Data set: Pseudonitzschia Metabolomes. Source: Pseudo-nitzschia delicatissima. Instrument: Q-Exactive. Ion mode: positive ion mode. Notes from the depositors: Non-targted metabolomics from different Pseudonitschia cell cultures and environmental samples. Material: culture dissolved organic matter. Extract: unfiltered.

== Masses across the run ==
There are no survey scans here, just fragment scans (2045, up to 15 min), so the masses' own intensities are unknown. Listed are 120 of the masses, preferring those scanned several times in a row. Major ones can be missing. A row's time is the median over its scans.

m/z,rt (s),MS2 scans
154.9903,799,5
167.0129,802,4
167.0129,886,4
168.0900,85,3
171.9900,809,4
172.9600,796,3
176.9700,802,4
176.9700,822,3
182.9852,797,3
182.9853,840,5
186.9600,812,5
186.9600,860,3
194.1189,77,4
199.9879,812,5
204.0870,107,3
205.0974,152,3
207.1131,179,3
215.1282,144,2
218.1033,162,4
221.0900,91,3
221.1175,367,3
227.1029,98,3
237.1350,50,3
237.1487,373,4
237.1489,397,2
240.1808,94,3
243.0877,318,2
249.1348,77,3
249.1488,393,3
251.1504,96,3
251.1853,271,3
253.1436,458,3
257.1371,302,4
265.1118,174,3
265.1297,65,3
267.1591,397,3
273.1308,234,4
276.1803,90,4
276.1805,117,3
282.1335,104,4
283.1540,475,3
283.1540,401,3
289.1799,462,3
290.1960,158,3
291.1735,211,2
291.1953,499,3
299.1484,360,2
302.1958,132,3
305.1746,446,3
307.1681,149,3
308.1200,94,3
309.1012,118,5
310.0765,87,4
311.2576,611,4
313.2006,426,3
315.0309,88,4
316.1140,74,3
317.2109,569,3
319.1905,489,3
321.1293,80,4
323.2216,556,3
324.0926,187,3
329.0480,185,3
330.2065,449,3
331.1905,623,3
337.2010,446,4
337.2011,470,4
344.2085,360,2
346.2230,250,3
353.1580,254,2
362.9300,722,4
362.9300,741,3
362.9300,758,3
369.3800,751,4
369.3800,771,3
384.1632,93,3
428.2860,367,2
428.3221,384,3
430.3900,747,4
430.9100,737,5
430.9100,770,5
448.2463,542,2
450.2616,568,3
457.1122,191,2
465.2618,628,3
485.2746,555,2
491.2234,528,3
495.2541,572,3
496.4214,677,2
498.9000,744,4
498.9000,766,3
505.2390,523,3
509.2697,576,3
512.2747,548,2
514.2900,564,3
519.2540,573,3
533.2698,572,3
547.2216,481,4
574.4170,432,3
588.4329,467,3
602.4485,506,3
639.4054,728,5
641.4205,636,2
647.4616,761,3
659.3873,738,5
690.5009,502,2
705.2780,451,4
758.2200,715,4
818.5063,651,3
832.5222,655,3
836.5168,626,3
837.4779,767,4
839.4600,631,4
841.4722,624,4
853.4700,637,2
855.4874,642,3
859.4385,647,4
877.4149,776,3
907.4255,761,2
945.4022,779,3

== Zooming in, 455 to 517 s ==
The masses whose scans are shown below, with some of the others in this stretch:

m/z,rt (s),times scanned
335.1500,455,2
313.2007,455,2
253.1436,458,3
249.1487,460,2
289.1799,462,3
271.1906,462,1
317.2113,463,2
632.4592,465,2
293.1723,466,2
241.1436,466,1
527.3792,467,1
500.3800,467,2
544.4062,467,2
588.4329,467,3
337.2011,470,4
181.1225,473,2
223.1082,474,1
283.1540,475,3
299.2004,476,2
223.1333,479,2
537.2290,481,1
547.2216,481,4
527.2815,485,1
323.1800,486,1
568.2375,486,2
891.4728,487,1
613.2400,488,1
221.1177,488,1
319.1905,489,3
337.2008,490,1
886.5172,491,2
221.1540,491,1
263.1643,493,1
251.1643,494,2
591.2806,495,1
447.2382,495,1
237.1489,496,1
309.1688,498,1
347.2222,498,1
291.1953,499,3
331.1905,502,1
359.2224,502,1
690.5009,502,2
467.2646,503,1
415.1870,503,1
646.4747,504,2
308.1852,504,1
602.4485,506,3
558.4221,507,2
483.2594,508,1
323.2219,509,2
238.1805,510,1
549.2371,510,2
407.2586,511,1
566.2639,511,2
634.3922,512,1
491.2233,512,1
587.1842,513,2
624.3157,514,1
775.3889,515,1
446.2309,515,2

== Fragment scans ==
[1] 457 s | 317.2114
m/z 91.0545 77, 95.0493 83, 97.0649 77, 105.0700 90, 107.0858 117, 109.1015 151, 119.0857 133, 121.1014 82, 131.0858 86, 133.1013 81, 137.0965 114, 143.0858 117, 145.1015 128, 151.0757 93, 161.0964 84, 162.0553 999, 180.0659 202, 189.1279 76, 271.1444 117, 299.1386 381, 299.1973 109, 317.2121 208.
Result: The ion is C20H29O3+. Much of the strong signal is not assigned to this ion.

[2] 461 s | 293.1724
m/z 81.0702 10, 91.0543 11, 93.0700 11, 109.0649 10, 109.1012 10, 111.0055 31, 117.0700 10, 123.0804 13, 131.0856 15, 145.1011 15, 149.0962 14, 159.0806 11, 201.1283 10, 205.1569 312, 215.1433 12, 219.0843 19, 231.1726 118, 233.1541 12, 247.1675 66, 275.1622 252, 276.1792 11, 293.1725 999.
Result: Likely formula C15H26O4 ([M+Na]+, ion C15H26NaO4+).
Peaks: 111.0055 = C3H4NaO3+; 123.0804 = C8H11O+; 131.0856 = C10H11+; 145.1011 = C11H13+; 149.0962 = C10H13O+; 205.1569 = C12H22NaO+ loss of C3H4O3; 231.1726 = C14H24NaO+ loss of CH2O3; 247.1675 = C14H24NaO2+ loss of CH2O2; 275.1622 = C15H24NaO3+ loss of H2O; 293.1725 = C15H26NaO4+ (precursor)

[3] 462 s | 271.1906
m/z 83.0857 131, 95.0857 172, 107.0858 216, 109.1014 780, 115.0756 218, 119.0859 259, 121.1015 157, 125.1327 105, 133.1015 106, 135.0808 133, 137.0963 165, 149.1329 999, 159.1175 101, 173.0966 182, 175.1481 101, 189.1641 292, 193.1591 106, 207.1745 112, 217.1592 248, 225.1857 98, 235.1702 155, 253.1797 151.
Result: Elutes with scan 2, and together they fit one molecule, C15H26O4, as [M+Na]+ there and [M+H]+ here. The ion is then C15H27O4+.
Peaks: 83.0857 = C6H11+; 95.0857 = C7H11+; 107.0858 = C8H11+; 109.1014 = C8H13+; 119.0859 = C9H11+; 121.1015 = C9H13+; 125.1327 = C9H17+; 133.1015 = C10H13+; 135.0808 = C9H11O+; 137.0963 = C9H13O+; 149.1329 = C11H17+; 159.1175 = C12H15+; 173.0966 = C12H13O+; 175.1481 = C13H19+; 189.1641 = C14H21+; 193.1591 = C13H21O+ loss of C2H6O3; 207.1745 = C14H23O+ loss of CH2O2 + H2O; 217.1592 = C15H21O+ loss of 3 H2O; 235.1702 = C15H23O2+ loss of 2 H2O; 253.1797 = C15H25O3+ loss of H2O

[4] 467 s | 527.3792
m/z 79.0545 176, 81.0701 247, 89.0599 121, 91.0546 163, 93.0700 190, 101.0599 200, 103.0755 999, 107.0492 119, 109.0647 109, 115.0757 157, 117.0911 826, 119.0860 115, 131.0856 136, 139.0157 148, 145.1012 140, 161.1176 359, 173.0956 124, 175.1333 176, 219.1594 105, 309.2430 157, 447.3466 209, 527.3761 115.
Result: Likely formula C26H54O10 ([M+H]+, ion C26H55O10+).
Peaks: 79.0545 = C6H7+; 81.0701 = C6H9+; 89.0599 = C4H9O2+; 91.0546 = C7H7+; 93.0700 = C7H9+; 101.0599 = C5H9O2+; 103.0755 = C5H11O2+; 107.0492 = C7H7O+; 109.0647 = C7H9O+; 115.0757 = C6H11O2+; 117.0911 = C6H13O2+; 119.0860 = C9H11+; 131.0856 = C10H11+; 145.1012 = C11H13+; 161.1176 = C8H17O3+; 173.0956 = C12H13O+; 175.1333 = C9H19O3+; 219.1594 = C11H23O4+; 527.3761 = C26H55O10+ (precursor)

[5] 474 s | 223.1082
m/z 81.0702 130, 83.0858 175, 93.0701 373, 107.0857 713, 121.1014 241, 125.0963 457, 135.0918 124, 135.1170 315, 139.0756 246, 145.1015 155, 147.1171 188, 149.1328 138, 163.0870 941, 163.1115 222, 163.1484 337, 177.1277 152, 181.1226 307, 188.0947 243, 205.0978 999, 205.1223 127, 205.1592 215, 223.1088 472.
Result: Likely formula C11H14N2O3 ([M+H]+, ion C11H15N2O3+).
Peaks: 81.0702 = C6H9+; 83.0858 = C6H11+; 93.0701 = C7H9+; 107.0857 = C8H11+; 121.1014 = C9H13+; 125.0963 = C8H13O+ loss of C3H2N2O2; 135.0918 = C8H11N2+ loss of C3H4O3; 135.1170 = C10H15+ loss of CN2O3; 139.0756 = C8H11O2+ loss of C3H4N2O; 163.0870 = C9H11N2O+ loss of C2H4O2; 188.0947 = C11H12N2O+•; 205.0978 = C11H13N2O2+ loss of H2O; 223.1088 = C11H15N2O3+ (precursor)

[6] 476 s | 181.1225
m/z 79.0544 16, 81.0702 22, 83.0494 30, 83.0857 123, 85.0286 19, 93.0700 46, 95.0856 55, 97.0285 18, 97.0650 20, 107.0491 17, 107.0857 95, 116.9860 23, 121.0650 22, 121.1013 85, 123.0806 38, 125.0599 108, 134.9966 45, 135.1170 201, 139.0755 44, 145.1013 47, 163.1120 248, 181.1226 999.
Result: The ion is C11H17O2+.
Peaks: 79.0544 = C6H7+; 81.0702 = C6H9+; 83.0494 = C5H7O+ loss of C6H10O; 83.0857 = C6H11+ loss of C5H6O2; 85.0286 = C4H5O2+ loss of C7H12; 93.0700 = C7H9+ loss of C4H8O2; 95.0856 = C7H11+ loss of C4H6O2; 97.0285 = C5H5O2+ loss of C6H12; 97.0650 = C6H9O+ loss of C5H8O; 107.0491 = C7H7O+ loss of C4H10O; 107.0857 = C8H11+ loss of C3H6O2; 121.0650 = C8H9O+ loss of C3H8O; 121.1013 = C9H13+ loss of C2H4O2; 123.0806 = C8H11O+ loss of C3H6O; 125.0599 = C7H9O2+ loss of C4H8; 135.1170 = C10H15+ loss of CH2O2; 139.0755 = C8H11O2+ loss of C3H6; 145.1013 = C11H13+ loss of 2 H2O; 163.1120 = C11H15O+ loss of H2O; 181.1226 = C11H17O2+ (precursor)

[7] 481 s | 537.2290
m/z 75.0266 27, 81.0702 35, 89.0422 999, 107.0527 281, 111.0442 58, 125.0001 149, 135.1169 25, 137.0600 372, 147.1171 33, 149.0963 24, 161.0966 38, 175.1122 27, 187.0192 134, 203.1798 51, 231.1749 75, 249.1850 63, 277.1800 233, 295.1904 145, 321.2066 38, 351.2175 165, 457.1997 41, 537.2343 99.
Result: Ranked ion formulas (unconfirmed): C26H42KO7S+ 0.12. Fragments with one fitting formula: 111.0442 C6H7O2+.

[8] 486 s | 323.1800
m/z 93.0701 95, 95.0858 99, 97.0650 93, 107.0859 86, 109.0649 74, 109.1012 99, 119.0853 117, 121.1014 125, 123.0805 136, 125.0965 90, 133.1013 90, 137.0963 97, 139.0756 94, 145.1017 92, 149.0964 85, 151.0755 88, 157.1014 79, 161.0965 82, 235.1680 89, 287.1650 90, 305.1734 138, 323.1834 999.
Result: Fragments with one fitting formula: 157.1014 C12H13+, 149.0964 C10H13O+, 145.1017 C11H13+, 137.0963 C9H13O+, 133.1013 C10H13+, 125.0965 C8H13O+, 123.0805 C8H11O+, 121.1014 C9H13+, 119.0853 C9H11+, 109.1012 C8H13+, 109.0649 C7H9O+, 107.0859 C8H11+, 97.0650 C6H9O+, 95.0858 C7H11+, 93.0701 C7H9+.

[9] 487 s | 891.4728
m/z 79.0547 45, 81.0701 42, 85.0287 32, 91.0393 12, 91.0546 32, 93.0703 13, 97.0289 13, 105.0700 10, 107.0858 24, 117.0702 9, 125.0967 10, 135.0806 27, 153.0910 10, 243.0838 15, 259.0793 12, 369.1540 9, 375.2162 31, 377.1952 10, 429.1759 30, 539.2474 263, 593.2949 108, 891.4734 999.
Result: Best ion formula, uncertain: C45H72NaO16+.
Peaks: 79.0547 = C6H7+; 81.0701 = C6H9+; 85.0287 = C4H5O2+; 91.0393 = C3H7O3+; 91.0546 = C7H7+; 93.0703 = C7H9+; 97.0289 = C5H5O2+; 107.0858 = C8H11+; 135.0806 = C9H11O+; 243.0838 = C9H16NaO6+; 259.0793 = C9H16NaO7+; 429.1759 = C20H29O10+; 891.4734 = C45H72NaO16+ (precursor)

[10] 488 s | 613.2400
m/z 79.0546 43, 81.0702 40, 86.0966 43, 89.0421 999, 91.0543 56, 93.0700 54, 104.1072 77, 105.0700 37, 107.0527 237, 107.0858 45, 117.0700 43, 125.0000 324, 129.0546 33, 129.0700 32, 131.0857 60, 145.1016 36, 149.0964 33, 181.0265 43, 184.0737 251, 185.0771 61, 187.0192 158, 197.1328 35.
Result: Fragments with one fitting formula: 131.0857 C10H11+, 104.1072 C5H14NO+, 93.0700 C7H9+, 91.0543 C7H7+.

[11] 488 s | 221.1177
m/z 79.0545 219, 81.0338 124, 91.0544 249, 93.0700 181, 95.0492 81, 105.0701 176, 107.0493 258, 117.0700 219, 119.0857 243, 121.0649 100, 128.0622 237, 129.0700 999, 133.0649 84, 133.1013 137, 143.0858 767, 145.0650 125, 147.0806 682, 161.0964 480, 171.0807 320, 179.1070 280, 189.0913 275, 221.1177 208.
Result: Level 3: related to the [M+H]+ ion of Methyl jasmonate, CCC=CCC1C(=O)CCC1CC(=O)OC, with -H4 (-4.0313 Da). That gives C13H16O3 ([M+H]+). Treat the relationship as a lead only.
Peaks: 79.0545 = C6H7+; 81.0338 = C5H5O+; 91.0544 = C7H7+; 93.0700 = C7H9+; 95.0492 = C6H7O+; 105.0701 = C8H9+; 107.0493 = C7H7O+; 117.0700 = C9H9+; 119.0857 = C9H11+; 129.0700 = C10H9+ loss of C3H8O3; 133.1013 = C10H13+ loss of C3H4O3; 143.0858 = C11H11+ loss of C2H6O3; 145.0650 = C10H9O+ loss of C3H8O2; 147.0806 = C10H11O+ loss of C3H6O2; 161.0964 = C11H13O+ loss of C2H4O2; 171.0807 = C12H11O+; 189.0913 = C12H13O2+ loss of CH4O; 221.1177 = C13H17O3+ (precursor)

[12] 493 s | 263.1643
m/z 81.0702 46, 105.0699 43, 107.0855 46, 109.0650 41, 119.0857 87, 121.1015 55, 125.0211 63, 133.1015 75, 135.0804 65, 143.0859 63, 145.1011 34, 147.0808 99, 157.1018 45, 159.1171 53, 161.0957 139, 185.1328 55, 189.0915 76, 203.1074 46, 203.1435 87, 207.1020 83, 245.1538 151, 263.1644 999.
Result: The ion is C16H23O3+.
Peaks: 81.0702 = C6H9+; 105.0699 = C8H9+; 107.0855 = C8H11+; 109.0650 = C7H9O+; 119.0857 = C9H11+; 121.1015 = C9H13+; 133.1015 = C10H13+; 135.0804 = C9H11O+; 143.0859 = C11H11+; 145.1011 = C11H13+; 147.0808 = C10H11O+; 157.1018 = C12H13+; 159.1171 = C12H15+; 161.0957 = C11H13O+; 185.1328 = C14H17+ loss of C2H6O3; 189.0915 = C12H13O2+ loss of C4H10O; 203.1074 = C13H15O2+ loss of C3H8O; 203.1435 = C14H19O+ loss of C2H4O2; 207.1020 = C12H15O3+ loss of C4H8; 245.1538 = C16H21O2+ loss of H2O; 263.1644 = C16H23O3+ (precursor)

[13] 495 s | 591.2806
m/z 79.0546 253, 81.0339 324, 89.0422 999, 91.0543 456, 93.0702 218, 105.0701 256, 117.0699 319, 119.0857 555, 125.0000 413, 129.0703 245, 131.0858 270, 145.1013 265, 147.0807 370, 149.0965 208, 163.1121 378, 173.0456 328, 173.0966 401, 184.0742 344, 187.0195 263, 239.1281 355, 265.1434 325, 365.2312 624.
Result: Fragments with one fitting formula: 163.1121 C11H15O+, 149.0965 C10H13O+, 145.1013 C11H13+, 131.0858 C10H11+, 129.0703 C10H9+, 119.0857 C9H11+, 117.0699 C9H9+, 105.0701 C8H9+, 93.0702 C7H9+, 91.0543 C7H7+, 81.0339 C5H5O+, 79.0546 C6H7+.

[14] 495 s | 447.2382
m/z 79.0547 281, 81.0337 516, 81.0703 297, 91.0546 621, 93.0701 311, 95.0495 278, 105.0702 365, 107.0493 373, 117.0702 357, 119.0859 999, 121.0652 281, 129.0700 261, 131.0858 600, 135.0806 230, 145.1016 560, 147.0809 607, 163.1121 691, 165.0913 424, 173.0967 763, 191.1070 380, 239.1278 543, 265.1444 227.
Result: The ion is C25H35O7+.
Peaks: 79.0547 = C6H7+; 81.0337 = C5H5O+; 81.0703 = C6H9+; 91.0546 = C7H7+; 93.0701 = C7H9+; 95.0495 = C6H7O+; 105.0702 = C8H9+; 107.0493 = C7H7O+; 117.0702 = C9H9+; 119.0859 = C9H11+; 121.0652 = C8H9O+; 129.0700 = C10H9+; 131.0858 = C10H11+; 135.0806 = C9H11O+; 145.1016 = C11H13+; 147.0809 = C10H11O+; 163.1121 = C11H15O+; 165.0913 = C10H13O2+; 173.0967 = C12H13O+; 191.1070 = C12H15O2+; 239.1278 = C13H19O4+; 265.1444 = C15H21O4+

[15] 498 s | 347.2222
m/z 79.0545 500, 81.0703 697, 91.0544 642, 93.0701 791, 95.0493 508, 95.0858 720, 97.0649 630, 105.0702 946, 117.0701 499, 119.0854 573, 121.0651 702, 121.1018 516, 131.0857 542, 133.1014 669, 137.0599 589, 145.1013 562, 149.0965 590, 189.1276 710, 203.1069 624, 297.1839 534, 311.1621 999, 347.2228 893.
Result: Likely formula C21H30O4 ([M+H]+, ion C21H31O4+).
Ranked candidates for C21H30O4 [M+H]+: Corticosterone, CC12CCC(=O)C=C1CCC1C2C(O)CC2(C)C(C(=O)CO)CCC12, p=0.13; not listed, p=0.87
Peaks: 79.0545 = C6H7+; 81.0703 = C6H9+; 91.0544 = C7H7+; 93.0701 = C7H9+; 95.0493 = C6H7O+; 95.0858 = C7H11+; 97.0649 = C6H9O+; 105.0702 = C8H9+; 117.0701 = C9H9+; 119.0854 = C9H11+; 121.0651 = C8H9O+; 121.1018 = C9H13+; 131.0857 = C10H11+; 133.1014 = C10H13+; 137.0599 = C8H9O2+; 145.1013 = C11H13+; 149.0965 = C10H13O+; 189.1276 = C13H17O+; 203.1069 = C13H15O2+; 347.2228 = C21H31O4+ (precursor)

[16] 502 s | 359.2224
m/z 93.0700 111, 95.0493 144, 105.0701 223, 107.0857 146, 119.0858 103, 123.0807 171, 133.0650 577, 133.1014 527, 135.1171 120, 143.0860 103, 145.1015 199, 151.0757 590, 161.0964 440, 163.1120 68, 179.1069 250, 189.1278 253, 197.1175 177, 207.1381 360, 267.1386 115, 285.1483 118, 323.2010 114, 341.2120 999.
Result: The ion is C22H31O4+.
Peaks: 93.0700 = C7H9+; 95.0493 = C6H7O+; 105.0701 = C8H9+; 107.0857 = C8H11+; 119.0858 = C9H11+; 123.0807 = C8H11O+; 133.0650 = C9H9O+; 133.1014 = C10H13+; 135.1171 = C10H15+; 143.0860 = C11H11+; 145.1015 = C11H13+; 151.0757 = C9H11O2+; 161.0964 = C11H13O+; 163.1120 = C11H15O+; 179.1069 = C11H15O2+; 189.1278 = C13H17O+; 197.1175 = C11H17O3+; 207.1381 = C13H19O2+; 285.1483 = C18H21O3+ loss of C4H10O; 323.2010 = C22H27O2+ loss of 2 H2O; 341.2120 = C22H29O3+ loss of H2O

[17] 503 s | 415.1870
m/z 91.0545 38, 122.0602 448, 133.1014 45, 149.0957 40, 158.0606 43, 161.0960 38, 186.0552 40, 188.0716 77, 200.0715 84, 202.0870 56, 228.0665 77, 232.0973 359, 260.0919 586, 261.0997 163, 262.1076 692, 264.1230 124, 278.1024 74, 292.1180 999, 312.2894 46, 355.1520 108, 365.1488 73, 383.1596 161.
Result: Likely formula C22H26N2O6 ([M+H]+, ion C22H27N2O6+).
Peaks: 122.0602 = C7H8NO+; 133.1014 = C10H13+; 158.0606 = C10H8NO+; 186.0552 = C11H8NO2+; 188.0716 = C11H10NO2+; 200.0715 = C12H10NO2+; 202.0870 = C12H12NO2+; 228.0665 = C13H10NO3+; 232.0973 = C13H14NO3+; 260.0919 = C14H14NO4+; 261.0997 = C14H15NO4+•; 262.1076 = C14H16NO4+; 264.1230 = C14H18NO4+; 278.1024 = C14H16NO5+; 292.1180 = C15H18NO5+; 365.1488 = C21H21N2O4+; 383.1596 = C21H23N2O5+ loss of CH4O

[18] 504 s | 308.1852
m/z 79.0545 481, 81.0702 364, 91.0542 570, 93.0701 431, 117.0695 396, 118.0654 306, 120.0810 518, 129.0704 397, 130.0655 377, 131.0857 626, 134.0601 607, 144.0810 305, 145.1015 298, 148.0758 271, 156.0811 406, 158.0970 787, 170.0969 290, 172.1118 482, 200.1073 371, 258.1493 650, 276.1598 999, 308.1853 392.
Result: The ion is C17H26NO4+.
Peaks: 79.0545 = C6H7+; 81.0702 = C6H9+; 91.0542 = C7H7+; 93.0701 = C7H9+; 117.0695 = C9H9+; 118.0654 = C8H8N+; 120.0810 = C8H10N+; 129.0704 = C10H9+; 130.0655 = C9H8N+; 131.0857 = C10H11+; 134.0601 = C8H8NO+; 144.0810 = C10H10N+; 145.1015 = C11H13+; 148.0758 = C9H10NO+; 156.0811 = C11H10N+; 158.0970 = C11H12N+; 172.1118 = C12H14N+; 258.1493 = C16H20NO2+; 276.1598 = C16H22NO3+ loss of CH4O; 308.1853 = C17H26NO4+ (precursor)

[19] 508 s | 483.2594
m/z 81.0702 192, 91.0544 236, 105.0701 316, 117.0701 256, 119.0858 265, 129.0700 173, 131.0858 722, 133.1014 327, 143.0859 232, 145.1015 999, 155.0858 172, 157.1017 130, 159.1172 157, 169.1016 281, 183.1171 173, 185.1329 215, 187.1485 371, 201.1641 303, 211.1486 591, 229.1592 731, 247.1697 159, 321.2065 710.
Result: The ion is C25H39O9+.
Peaks: 81.0702 = C6H9+; 91.0544 = C7H7+; 105.0701 = C8H9+; 117.0701 = C9H9+; 119.0858 = C9H11+; 129.0700 = C10H9+; 131.0858 = C10H11+; 133.1014 = C10H13+; 143.0859 = C11H11+; 145.1015 = C11H13+; 155.0858 = C12H11+; 157.1017 = C12H13+; 159.1172 = C12H15+; 169.1016 = C13H13+; 183.1171 = C14H15+; 185.1329 = C14H17+; 187.1485 = C14H19+; 201.1641 = C15H21+; 211.1486 = C16H19+; 229.1592 = C16H21O+; 247.1697 = C16H23O2+; 321.2065 = C19H29O4+

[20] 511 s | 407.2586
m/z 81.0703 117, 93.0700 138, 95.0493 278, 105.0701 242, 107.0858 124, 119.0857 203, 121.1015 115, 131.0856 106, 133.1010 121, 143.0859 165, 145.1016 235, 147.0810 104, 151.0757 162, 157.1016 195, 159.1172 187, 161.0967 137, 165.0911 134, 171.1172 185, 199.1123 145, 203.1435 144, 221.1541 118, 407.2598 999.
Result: Best ion formula, uncertain: C27H35O3+.
Peaks: 81.0703 = C6H9+; 93.0700 = C7H9+; 95.0493 = C6H7O+; 105.0701 = C8H9+; 107.0858 = C8H11+; 119.0857 = C9H11+; 121.1015 = C9H13+; 131.0856 = C10H11+; 133.1010 = C10H13+; 143.0859 = C11H11+; 145.1016 = C11H13+; 147.0810 = C10H11O+; 151.0757 = C9H11O2+; 157.1016 = C12H13+; 159.1172 = C12H15+; 161.0967 = C11H13O+; 165.0911 = C10H13O2+; 171.1172 = C13H15+; 199.1123 = C14H15O+; 203.1435 = C14H19O+; 221.1541 = C14H21O2+; 407.2598 = C27H35O3+ (precursor)

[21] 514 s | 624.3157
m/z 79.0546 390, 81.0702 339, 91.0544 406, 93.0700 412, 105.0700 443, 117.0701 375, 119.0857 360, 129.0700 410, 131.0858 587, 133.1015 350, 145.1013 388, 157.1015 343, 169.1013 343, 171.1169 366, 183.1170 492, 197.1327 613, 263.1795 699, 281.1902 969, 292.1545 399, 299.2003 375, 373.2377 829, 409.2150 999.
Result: Fragments with one fitting formula: 171.1169 C13H15+, 169.1013 C13H13+, 157.1015 C12H13+, 145.1013 C11H13+, 133.1015 C10H13+, 131.0858 C10H11+, 129.0700 C10H9+, 119.0857 C9H11+, 117.0701 C9H9+, 105.0700 C8H9+, 93.0700 C7H9+, 91.0544 C7H7+, 81.0702 C6H9+, 79.0546 C6H7+.

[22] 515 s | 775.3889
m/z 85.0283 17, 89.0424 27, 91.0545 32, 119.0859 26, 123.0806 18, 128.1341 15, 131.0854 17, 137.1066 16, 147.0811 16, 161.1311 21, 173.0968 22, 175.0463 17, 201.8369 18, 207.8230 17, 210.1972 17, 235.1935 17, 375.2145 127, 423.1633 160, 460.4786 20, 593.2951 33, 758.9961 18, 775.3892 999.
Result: Fragments with one fitting formula: 131.0854 C10H11+, 123.0806 C8H11O+, 119.0859 C9H11+, 91.0545 C7H7+, 85.0283 C4H5O2+.

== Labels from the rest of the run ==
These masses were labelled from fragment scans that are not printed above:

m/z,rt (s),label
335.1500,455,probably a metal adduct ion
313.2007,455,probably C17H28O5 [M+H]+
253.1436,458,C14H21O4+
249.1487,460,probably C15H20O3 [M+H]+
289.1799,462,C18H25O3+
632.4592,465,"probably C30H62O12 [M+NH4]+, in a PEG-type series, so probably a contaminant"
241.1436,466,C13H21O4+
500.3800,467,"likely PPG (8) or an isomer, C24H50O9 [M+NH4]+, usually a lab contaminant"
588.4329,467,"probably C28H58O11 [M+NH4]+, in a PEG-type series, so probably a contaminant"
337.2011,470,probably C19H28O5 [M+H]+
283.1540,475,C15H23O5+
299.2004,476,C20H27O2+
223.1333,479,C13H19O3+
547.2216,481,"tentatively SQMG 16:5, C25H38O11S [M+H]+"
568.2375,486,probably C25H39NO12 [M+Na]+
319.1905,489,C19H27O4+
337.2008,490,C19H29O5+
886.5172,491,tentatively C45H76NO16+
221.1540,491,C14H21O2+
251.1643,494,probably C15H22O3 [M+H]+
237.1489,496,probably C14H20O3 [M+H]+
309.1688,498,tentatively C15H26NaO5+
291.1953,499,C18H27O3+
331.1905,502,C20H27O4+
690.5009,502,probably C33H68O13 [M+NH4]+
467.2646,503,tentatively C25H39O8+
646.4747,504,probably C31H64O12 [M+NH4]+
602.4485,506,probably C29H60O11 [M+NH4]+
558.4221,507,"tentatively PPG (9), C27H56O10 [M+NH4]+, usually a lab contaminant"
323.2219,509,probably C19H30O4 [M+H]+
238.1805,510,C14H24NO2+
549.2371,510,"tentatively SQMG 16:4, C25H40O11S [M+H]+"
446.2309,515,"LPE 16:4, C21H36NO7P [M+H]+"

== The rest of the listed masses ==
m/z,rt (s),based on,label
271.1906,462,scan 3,probably C15H26O4 [M+H]+
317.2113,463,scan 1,probably C20H29O3+ (the spectrum may be mixed)
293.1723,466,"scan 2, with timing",probably [M+Na]+ of the molecule that gives 271.1906 (C15H26O4)
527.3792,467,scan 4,probably C26H54O10 [M+H]+
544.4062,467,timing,probably [M+NH4]+ of the molecule that gives 527.3792 (C26H54O10)
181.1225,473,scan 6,C11H17O2+
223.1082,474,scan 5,probably C11H14N2O3 [M+H]+
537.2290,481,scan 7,unassigned
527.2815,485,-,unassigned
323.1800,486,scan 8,unassigned
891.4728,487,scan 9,tentatively C45H72NaO16+
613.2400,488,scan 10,unassigned
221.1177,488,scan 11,probably C13H16O3 [M+H]+
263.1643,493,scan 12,C16H23O3+
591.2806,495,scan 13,unassigned
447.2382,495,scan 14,C25H35O7+
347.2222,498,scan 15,probably C21H30O4 [M+H]+
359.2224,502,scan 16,C22H31O4+
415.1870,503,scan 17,probably C22H26N2O6 [M+H]+
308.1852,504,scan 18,C17H26NO4+
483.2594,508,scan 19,C25H39O9+
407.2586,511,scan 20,tentatively C27H35O3+
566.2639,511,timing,probably [M+NH4]+ of the molecule that gives 549.2371 (tentatively SQMG 16:4)
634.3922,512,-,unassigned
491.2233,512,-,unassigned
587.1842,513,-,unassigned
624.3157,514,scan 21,unassigned
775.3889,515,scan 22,unassigned

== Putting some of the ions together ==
- At 462 s, 2 masses probably come from one molecule, C15H26O4: 271.1906 [M+H]+ and 293.1723 [M+Na]+.
- At 467 s, 2 masses probably come from one molecule, C26H54O10: 527.3792 [M+H]+ and 544.4062 [M+NH4]+.
- At 510 s, 2 masses probably come from one molecule, tentatively SQMG 16:4 (C25H40O11S): 549.2371 [M+H]+ and 566.2639 [M+NH4]+.